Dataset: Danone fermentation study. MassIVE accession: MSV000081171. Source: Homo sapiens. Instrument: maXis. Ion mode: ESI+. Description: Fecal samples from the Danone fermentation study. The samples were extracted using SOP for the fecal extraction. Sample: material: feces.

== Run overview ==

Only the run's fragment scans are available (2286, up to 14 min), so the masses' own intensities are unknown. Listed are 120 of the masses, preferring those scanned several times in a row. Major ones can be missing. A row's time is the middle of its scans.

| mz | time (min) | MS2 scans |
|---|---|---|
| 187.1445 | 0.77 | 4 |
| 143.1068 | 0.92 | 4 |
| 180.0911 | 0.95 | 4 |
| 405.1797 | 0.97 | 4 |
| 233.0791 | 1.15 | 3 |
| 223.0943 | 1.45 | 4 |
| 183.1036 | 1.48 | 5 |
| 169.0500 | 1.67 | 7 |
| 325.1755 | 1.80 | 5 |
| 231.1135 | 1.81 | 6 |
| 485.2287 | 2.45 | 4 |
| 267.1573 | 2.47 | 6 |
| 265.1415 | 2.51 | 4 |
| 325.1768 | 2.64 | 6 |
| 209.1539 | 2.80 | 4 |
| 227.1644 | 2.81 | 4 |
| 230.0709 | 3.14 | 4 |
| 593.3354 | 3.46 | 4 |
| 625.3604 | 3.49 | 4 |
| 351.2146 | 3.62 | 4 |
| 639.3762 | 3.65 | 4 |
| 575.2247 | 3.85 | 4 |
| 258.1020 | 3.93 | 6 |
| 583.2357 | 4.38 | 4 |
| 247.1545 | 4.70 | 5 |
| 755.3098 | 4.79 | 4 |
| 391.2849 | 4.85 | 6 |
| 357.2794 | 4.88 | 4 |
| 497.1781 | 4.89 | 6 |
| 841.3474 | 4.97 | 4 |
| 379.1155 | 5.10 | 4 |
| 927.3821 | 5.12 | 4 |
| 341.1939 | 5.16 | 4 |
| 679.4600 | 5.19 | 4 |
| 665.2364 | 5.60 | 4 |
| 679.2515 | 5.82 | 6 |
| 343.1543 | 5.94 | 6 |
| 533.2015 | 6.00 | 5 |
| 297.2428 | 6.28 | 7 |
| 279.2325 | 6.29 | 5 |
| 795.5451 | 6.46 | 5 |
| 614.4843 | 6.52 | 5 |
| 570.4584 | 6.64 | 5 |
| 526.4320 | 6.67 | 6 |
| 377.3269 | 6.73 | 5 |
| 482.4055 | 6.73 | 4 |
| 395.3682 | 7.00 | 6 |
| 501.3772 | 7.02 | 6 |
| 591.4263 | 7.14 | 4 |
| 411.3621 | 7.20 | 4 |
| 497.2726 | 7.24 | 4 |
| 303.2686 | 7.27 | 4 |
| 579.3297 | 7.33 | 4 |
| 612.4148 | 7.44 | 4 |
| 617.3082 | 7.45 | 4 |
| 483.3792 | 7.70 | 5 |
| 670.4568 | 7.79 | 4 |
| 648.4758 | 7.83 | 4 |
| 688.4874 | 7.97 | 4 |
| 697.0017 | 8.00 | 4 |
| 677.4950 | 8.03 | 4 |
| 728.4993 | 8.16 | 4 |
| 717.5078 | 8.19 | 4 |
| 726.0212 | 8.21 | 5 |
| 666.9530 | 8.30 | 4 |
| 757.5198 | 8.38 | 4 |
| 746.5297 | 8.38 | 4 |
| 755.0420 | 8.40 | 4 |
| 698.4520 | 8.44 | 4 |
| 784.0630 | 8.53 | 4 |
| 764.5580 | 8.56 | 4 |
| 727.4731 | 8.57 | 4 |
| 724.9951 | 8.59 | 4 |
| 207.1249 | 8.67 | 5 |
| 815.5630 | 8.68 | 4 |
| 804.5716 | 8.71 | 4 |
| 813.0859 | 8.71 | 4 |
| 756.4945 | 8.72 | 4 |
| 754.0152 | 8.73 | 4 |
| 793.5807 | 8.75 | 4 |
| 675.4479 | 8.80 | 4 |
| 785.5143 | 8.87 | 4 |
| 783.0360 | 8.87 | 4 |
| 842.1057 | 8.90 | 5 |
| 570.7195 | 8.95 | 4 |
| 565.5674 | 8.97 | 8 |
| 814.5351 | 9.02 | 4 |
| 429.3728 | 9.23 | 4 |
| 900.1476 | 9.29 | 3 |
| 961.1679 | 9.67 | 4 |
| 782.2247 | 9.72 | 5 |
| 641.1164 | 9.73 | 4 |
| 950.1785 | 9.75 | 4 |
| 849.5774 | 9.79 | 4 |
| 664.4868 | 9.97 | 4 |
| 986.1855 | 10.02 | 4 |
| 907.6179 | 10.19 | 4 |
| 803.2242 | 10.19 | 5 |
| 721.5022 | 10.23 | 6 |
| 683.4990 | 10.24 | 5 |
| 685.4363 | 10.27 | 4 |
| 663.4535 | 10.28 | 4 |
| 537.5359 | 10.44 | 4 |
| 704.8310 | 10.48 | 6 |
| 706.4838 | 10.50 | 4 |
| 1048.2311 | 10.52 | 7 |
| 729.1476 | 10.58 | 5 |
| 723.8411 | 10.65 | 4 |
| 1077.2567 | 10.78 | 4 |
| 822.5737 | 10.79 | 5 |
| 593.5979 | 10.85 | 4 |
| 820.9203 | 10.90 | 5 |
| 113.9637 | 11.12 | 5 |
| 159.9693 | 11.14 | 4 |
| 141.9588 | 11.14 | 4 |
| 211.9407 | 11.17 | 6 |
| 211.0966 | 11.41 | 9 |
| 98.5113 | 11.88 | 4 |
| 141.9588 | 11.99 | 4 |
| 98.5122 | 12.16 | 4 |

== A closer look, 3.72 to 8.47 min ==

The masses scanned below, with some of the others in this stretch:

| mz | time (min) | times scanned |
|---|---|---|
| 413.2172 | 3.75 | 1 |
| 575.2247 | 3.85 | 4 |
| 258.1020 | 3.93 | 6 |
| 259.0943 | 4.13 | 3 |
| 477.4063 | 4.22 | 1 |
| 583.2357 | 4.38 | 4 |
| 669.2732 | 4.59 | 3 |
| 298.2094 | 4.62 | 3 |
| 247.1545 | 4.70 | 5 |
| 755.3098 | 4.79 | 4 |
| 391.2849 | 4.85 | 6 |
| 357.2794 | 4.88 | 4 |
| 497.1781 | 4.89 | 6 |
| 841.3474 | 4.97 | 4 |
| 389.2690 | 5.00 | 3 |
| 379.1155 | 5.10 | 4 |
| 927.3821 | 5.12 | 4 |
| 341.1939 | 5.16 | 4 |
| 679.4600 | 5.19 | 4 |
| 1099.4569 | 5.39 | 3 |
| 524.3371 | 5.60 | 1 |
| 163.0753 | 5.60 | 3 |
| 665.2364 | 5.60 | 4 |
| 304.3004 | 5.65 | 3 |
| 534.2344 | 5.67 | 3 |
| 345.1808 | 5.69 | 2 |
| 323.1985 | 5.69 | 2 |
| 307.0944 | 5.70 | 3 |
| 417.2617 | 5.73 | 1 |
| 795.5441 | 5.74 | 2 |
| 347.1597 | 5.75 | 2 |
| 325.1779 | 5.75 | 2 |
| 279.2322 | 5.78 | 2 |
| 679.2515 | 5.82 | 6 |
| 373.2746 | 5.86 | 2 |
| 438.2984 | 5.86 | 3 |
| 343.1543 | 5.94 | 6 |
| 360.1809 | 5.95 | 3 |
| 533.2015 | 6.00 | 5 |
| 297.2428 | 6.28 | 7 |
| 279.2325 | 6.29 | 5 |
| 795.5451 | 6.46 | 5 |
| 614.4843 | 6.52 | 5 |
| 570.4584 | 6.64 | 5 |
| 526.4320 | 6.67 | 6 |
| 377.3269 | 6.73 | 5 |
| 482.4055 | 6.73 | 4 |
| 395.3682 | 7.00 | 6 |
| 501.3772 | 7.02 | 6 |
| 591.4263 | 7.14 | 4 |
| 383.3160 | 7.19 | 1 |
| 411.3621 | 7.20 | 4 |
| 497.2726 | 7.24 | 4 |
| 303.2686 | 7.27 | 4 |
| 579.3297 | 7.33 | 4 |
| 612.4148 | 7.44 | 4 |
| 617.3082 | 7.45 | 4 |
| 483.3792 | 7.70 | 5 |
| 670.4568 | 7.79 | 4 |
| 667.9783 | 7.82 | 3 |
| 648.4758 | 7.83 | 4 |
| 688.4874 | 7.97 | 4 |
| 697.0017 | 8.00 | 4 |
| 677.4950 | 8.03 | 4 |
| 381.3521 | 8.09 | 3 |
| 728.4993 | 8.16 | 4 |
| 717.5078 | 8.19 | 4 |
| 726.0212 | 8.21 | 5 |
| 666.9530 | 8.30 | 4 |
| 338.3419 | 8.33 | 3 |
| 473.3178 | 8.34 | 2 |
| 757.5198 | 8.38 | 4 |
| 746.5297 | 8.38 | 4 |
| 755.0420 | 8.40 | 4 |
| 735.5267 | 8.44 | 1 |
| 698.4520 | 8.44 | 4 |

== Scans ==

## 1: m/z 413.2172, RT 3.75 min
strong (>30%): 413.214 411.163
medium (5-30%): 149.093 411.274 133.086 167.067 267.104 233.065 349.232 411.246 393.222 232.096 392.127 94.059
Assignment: No confident formula. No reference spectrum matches.

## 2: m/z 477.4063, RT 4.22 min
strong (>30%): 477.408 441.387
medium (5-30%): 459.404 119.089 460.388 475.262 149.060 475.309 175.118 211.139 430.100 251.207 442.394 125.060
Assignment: Precursor loses 2 H2O to 441.387. Small ions: 125.060 C7H9O2+. No confident formula. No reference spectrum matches.

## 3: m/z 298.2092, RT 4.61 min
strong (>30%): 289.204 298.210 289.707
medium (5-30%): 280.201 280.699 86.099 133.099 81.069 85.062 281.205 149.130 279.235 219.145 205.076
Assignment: Small ions: 81.069 C6H9+. No confident formula. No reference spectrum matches.

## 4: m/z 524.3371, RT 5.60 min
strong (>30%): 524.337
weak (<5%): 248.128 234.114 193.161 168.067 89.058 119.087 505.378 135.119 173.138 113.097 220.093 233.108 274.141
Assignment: Small ions: 113.097 C7H13O+. No confident formula. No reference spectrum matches.

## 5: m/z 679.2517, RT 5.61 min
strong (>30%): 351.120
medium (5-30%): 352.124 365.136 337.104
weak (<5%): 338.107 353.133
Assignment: Tentative composition C38H40NaO10+.
Peak assignments:
337.104 C18H18NaO5+
351.120 C19H20NaO5+
365.136 C20H22NaO5+

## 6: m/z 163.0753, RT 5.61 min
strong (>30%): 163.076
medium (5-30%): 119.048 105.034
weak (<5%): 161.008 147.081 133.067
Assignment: C10H11O2+; most likely C10H10O2 as [M+H]+. No structure assigned.

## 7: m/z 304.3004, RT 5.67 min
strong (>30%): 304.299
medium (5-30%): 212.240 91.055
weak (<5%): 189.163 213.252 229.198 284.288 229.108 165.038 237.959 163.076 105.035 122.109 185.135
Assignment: Tentative composition C21H38N+.

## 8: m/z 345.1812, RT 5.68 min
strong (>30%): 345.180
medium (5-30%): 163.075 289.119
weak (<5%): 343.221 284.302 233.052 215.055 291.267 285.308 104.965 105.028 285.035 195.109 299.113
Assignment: Tentatively butyl 3-dibutoxyphosphorylpropanoate, CCCCOC(=O)CCP(=O)(OCCCC)OCCCC (C15H31O5P, [M+Na]+). Likely class: Organic phosphonic acids and derivatives. This ion alone may not settle the call.
Peak assignments:
163.075 C10H11O2+
289.119 C11H23NaO5P+
345.180 C15H31NaO5P+ precursor

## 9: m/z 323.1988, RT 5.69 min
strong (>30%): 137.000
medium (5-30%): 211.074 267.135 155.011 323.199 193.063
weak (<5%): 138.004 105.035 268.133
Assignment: Elutes with scan 8, and together they fit one molecule, C15H31O5P, as [M+Na]+ there and [M+H]+ here. Likely butyl 3-dibutoxyphosphorylpropanoate, CCCCOC(=O)CCP(=O)(OCCCC)OCCCC (C15H31O5P, [M+H]+). Likely class: Organic phosphonic acids and derivatives.
Structure candidates for C15H31O5P [M+H]+, most likely first:
butyl 3-dibutoxyphosphorylpropanoate, CCCCOC(=O)CCP(=O)(OCCCC)OCCCC (72%)
something else (28%)
Peak assignments:
137.000 C3H6O4P+
155.011 C3H8O5P+
193.063 C7H14O4P+
267.135 C11H24O5P+
323.199 C15H32O5P+ precursor

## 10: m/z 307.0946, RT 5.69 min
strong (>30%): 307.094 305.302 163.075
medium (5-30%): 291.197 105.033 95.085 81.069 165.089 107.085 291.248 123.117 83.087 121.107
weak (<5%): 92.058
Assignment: Tentative composition C17H16NaO4+. A better scan would help confirm this.

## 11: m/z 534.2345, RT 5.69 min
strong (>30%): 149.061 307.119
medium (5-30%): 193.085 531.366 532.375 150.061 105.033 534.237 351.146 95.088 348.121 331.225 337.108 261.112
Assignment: Ion formula C27H36NO10+; adduct and structure open. A better scan would help confirm this.

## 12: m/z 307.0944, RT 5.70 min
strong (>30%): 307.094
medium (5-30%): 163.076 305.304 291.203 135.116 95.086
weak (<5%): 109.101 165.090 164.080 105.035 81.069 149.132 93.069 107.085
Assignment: C17H16NaO4+; most likely C17H16O4 as [M+Na]+. No structure assigned.

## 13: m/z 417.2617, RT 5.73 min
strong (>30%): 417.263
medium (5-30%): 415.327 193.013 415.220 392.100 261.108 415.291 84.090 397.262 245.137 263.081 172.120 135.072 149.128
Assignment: Tentative composition C23H38NaO5+. A better scan would help confirm this.

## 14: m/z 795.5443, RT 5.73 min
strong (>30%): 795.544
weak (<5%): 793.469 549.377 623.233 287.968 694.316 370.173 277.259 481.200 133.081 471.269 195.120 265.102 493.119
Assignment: Ion formula C39H80NaO14+; adduct and structure open. This ion alone may not settle the call.

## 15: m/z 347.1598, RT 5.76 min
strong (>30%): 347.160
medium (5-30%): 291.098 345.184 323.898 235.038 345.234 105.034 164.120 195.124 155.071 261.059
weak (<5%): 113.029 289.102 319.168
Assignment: Tentative composition C14H29NaO6P+. A better scan would help confirm this.

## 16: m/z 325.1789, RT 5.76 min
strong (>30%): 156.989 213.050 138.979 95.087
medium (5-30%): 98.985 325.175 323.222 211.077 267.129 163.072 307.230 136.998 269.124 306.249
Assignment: Tentative composition C14H30O6P+. A better scan would help confirm this.

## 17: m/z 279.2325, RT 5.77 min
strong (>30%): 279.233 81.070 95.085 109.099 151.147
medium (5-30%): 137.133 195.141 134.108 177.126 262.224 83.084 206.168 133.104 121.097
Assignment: Ion formula C18H31O2+; adduct and structure open.

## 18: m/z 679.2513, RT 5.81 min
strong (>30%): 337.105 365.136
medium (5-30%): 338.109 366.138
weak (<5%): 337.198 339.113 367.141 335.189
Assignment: Tentative composition C38H40NaO10+. This ion alone may not settle the call.
Peak assignments:
337.105 C18H18NaO5+

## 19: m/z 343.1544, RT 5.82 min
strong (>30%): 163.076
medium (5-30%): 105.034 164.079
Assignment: [M+H]+ of C20H22O5; probably Di(propylene glycol) dibenzoate, CC(COCC(C)OC(=O)c1ccccc1)OC(=O)c1ccccc1 or a near isomer. Likely class: Benzene and substituted derivatives.
Structure candidates for C20H22O5 [M+H]+, most likely first:
Di(propylene glycol) dibenzoate, CC(COCC(C)OC(=O)c1ccccc1)OC(=O)c1ccccc1 (34%)
2-(2-benzoyloxypropoxy)propyl benzoate, CC(COC(=O)c1ccccc1)OCC(C)OC(=O)c1ccccc1 (11%)
3-(3-benzoyloxypropoxy)propyl benzoate, O=C(OCCCOCCCOC(=O)c1ccccc1)c1ccccc1 (10%)
2-(1-benzoyloxypropan-2-yloxy)propyl benzoate, CC(COC(=O)c1ccccc1)OC(C)COC(=O)c1ccccc1 (9%)
something else (36%)
Peak assignments:
105.034 C7H5O+
163.076 C10H11O2+

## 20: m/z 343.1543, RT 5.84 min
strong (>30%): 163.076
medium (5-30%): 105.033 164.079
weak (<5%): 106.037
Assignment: [M+H]+ of C20H22O5; probably Di(propylene glycol) dibenzoate, CC(COCC(C)OC(=O)c1ccccc1)OC(=O)c1ccccc1 or a near isomer. Likely class: Benzene and substituted derivatives.
Structure candidates for C20H22O5 [M+H]+, most likely first:
Di(propylene glycol) dibenzoate, CC(COCC(C)OC(=O)c1ccccc1)OC(=O)c1ccccc1 (34%)
2-(2-benzoyloxypropoxy)propyl benzoate, CC(COC(=O)c1ccccc1)OCC(C)OC(=O)c1ccccc1 (11%)
3-(3-benzoyloxypropoxy)propyl benzoate, O=C(OCCCOCCCOC(=O)c1ccccc1)c1ccccc1 (10%)
2-(1-benzoyloxypropan-2-yloxy)propyl benzoate, CC(COC(=O)c1ccccc1)OC(C)COC(=O)c1ccccc1 (9%)
something else (36%)
Peak assignments:
105.033 C7H5O+
163.076 C10H11O2+

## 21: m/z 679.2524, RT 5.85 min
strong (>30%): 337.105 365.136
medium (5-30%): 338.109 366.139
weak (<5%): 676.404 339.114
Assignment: Ranked ion formulas (unconfirmed): C26H44N2NaO17+, score 0.09. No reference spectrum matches.

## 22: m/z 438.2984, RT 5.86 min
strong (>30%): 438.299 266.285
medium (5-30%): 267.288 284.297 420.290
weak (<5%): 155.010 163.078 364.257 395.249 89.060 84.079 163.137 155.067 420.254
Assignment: C21H45NO6P+; most likely C21H44NO6P as [M+H]+. No structure assigned. A better scan would help confirm this.
Peak assignments:
155.010 C3H8O5P+
266.285 C18H36N+
420.290 C21H43NO5P+
438.299 C21H45NO6P+ precursor

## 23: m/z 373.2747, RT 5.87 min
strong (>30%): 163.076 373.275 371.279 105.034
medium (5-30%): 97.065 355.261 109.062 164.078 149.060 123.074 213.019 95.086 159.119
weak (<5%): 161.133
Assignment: Tentative composition C24H37O3+.
Structure candidates for C24H36O3 [M+H]+, most likely first:
Nabilone, CCCCCCC(C)(C)c1cc(O)c2c(c1)OC(C)(C)C1CCC(=O)CC21 (20%)
3-[4-(tetradeca-2,3-dienoxymethyl)phenyl]propanoic acid, CCCCCCCCCCC=C=CCOCc1ccc(CCC(=O)O)cc1 (4%)
something else (76%)
Peak assignments:
95.086 C7H11+
97.065 C6H9O+
105.034 C7H5O+
149.060 C9H9O2+
161.133 C12H17+
163.076 C10H11O2+
373.275 C24H37O3+ precursor

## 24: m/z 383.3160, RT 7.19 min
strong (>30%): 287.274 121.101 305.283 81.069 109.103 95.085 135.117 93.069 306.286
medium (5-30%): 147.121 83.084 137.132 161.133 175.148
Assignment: C23H43O4+; most likely C23H42O4 as [M+H]+. No structure assigned. Likely class: Fatty Acyls.
Structure candidates for C23H42O4 [M+H]+, most likely first:
2,4-dihydroxyhenicosa-12,15-dienyl acetate, CCCCCC=CCC=CCCCCCCCC(O)CC(O)COC(C)=O (37%)
something else (63%)
Peak assignments:
81.069 C6H9+
93.069 C7H9+
95.085 C7H11+
121.101 C9H13+
135.117 C10H15+
137.132 C10H17+
161.133 C12H17+
175.148 C13H19+
287.274 C21H35+
305.283 C21H37O+

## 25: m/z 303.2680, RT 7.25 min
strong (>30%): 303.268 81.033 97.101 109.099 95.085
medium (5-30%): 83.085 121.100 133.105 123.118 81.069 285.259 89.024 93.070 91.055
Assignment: Ion formula C21H35O+; adduct and structure open.
Structure candidates for C21H34O [M+H]+, most likely first:
CC1=CCC2(C)C3CCC4(C)C(O)CCC4C3CCC2(C)C1 (14%)
CCC1CCC2C3CCC4CCCC(=O)C4(C)C3CCC12C (12%)
CCC1C(=O)CC2C3CCC4CCCCC4(C)C3CCC12C (7%)
C=CCC1(C)CCC2C(CCC3C(C)(C)CCCC23C)C1=O (4%)
CC1CCC2(C)C(CCC3C4CCC(=O)C4(C)CCC32)C1C (3%)
something else (60%)
Peak assignments:
81.033 C5H5O+
81.069 C6H9+
83.085 C6H11+
91.055 C7H7+
93.070 C7H9+
95.085 C7H11+
97.101 C7H13+
285.259 C21H33+
303.268 C21H35O+ precursor

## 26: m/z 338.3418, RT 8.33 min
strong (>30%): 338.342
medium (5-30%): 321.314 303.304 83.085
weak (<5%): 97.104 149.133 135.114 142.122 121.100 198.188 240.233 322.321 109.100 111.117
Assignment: C22H44NO+; most likely C22H43NO as [M+H]+. No structure assigned. Likely class: Fatty Acyls.
Peak assignments:
83.085 C6H11+
111.117 C8H15+
142.122 C8H16NO+
149.133 C11H17+
240.233 C15H30NO+
303.304 C22H39+
321.314 C22H41O+
338.342 C22H44NO+ precursor

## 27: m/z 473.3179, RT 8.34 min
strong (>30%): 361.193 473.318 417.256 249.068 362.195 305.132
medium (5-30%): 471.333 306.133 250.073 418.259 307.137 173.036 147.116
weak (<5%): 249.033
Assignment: C29H46O3P+; most likely C29H45O3P as [M+H]+. No structure assigned. Likely class: Benzene and substituted derivatives.
Structure candidates for C29H45O3P [M+H]+, most likely first:
CC(C)(C)c1ccc(OP(C)(=O)Oc2ccc(C(C)(C)C)cc2C(C)(C)C)c(C(C)(C)C)c1 (25%)
bis(2,4-ditert-butylphenyl) methyl phosphite, COP(Oc1ccc(C(C)(C)C)cc1C(C)(C)C)Oc1ccc(C(C)(C)C)cc1C(C)(C)C (14%)
Cc1cc(C(C)(C)C)c(OP(O)Oc2ccc(C(C)(C)C)cc2C(C)(C)C)c(C(C)(C)C)c1 (11%)
something else (50%)
Peak assignments:
147.116 C11H15+
173.036 C7H10O3P+
249.068 C13H14O3P+
305.132 C17H22O3P+
361.193 C21H30O3P+
417.256 C25H38O3P+
473.318 C29H46O3P+ precursor

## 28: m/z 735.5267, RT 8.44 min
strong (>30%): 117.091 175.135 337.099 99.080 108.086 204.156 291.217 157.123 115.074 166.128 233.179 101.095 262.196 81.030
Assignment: Small ions: 157.123 C9H17O2+, 117.091 C6H13O2+. No confident formula. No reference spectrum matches.

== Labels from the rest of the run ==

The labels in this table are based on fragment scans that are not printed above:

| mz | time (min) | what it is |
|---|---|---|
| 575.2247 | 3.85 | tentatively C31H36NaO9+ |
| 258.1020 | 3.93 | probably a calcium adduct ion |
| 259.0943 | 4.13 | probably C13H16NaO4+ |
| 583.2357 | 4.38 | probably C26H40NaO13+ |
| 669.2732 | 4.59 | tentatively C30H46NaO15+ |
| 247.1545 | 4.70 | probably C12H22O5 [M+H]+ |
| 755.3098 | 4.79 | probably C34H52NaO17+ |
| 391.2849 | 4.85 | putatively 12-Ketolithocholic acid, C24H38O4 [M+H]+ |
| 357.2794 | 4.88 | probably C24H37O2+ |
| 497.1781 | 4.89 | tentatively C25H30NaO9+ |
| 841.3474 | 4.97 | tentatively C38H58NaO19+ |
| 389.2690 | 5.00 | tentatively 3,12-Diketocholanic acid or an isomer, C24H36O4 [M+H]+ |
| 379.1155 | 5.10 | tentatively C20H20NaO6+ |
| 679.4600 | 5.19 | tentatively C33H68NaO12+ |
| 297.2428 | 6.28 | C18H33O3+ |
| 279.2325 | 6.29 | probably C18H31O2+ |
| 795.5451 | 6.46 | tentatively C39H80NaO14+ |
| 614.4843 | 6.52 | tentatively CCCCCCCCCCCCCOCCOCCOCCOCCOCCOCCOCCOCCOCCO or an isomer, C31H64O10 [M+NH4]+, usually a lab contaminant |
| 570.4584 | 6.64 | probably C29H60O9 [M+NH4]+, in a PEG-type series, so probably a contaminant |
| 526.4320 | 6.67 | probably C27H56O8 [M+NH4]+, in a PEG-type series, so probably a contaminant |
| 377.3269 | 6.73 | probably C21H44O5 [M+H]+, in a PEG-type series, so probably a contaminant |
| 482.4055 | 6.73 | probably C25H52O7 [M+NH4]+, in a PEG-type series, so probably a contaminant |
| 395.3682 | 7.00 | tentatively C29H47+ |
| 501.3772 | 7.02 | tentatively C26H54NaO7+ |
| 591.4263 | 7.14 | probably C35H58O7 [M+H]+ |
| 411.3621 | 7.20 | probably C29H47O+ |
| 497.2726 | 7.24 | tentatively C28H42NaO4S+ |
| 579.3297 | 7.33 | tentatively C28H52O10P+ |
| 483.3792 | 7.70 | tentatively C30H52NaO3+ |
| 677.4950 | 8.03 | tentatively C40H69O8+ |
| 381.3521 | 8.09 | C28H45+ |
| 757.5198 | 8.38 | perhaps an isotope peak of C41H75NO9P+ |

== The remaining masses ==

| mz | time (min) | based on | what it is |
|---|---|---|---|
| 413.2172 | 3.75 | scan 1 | unknown |
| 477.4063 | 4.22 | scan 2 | unknown |
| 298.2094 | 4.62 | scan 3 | unknown |
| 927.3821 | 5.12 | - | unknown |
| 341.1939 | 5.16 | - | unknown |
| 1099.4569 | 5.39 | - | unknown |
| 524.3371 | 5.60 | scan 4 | unknown |
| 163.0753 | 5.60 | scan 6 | probably C10H10O2 [M+H]+ |
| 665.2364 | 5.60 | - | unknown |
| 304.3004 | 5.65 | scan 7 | tentatively C21H38N+ |
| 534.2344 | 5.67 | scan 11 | probably C27H36NO10+ |
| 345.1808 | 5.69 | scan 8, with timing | probably [M+Na]+ of the molecule that gives 323.1985 (likely butyl 3-dibutoxyphosphorylpropanoate), usually a lab contaminant |
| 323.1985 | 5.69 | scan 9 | likely butyl 3-dibutoxyphosphorylpropanoate, C15H31O5P [M+H]+, usually a lab contaminant |
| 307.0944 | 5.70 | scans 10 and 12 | probably C17H16O4 [M+Na]+ |
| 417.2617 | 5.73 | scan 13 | tentatively C23H38NaO5+ |
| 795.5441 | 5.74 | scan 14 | probably C39H80NaO14+ |
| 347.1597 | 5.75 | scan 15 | tentatively C14H29NaO6P+ |
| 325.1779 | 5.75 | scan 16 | tentatively C14H30O6P+ |
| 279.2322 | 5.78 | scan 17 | probably C18H31O2+ |
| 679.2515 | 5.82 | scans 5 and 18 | tentatively C38H40NaO10+ |
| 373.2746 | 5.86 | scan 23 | tentatively C24H37O3+ |
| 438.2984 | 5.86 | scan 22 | probably C21H44NO6P [M+H]+ |
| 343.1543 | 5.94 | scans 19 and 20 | likely Di(propylene glycol) dibenzoate or an isomer, C20H22O5 [M+H]+, usually a lab contaminant |
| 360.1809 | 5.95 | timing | probably [M+NH4]+ of the molecule that gives 343.1543 (likely Di(propylene glycol) dibenzoate or an isomer), usually a lab contaminant |
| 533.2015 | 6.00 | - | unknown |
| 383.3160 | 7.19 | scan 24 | probably C23H42O4 [M+H]+ |
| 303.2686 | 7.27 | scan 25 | C21H35O+ |
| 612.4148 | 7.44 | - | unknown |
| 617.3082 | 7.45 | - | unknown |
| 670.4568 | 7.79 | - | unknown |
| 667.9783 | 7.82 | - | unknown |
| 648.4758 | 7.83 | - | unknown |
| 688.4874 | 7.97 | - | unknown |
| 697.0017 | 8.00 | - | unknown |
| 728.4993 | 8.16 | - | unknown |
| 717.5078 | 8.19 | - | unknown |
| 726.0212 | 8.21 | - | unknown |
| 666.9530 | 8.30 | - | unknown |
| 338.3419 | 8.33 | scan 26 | probably C22H43NO [M+H]+ |
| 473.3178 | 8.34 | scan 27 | probably C29H45O3P [M+H]+ |
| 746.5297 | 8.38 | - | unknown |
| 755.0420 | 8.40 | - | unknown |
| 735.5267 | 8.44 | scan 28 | unknown |
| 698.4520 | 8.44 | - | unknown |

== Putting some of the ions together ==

- At 5.69 min, 2 masses probably come from one molecule, likely butyl 3-dibutoxyphosphorylpropanoate (C15H31O5P), usually a lab contaminant: 323.1985 [M+H]+ and 345.1808 [M+Na]+.
- At 5.94 min, 2 masses probably come from one molecule, likely Di(propylene glycol) dibenzoate or an isomer (C20H22O5), usually a lab contaminant: 343.1543 [M+H]+ and 360.1809 [M+NH4]+.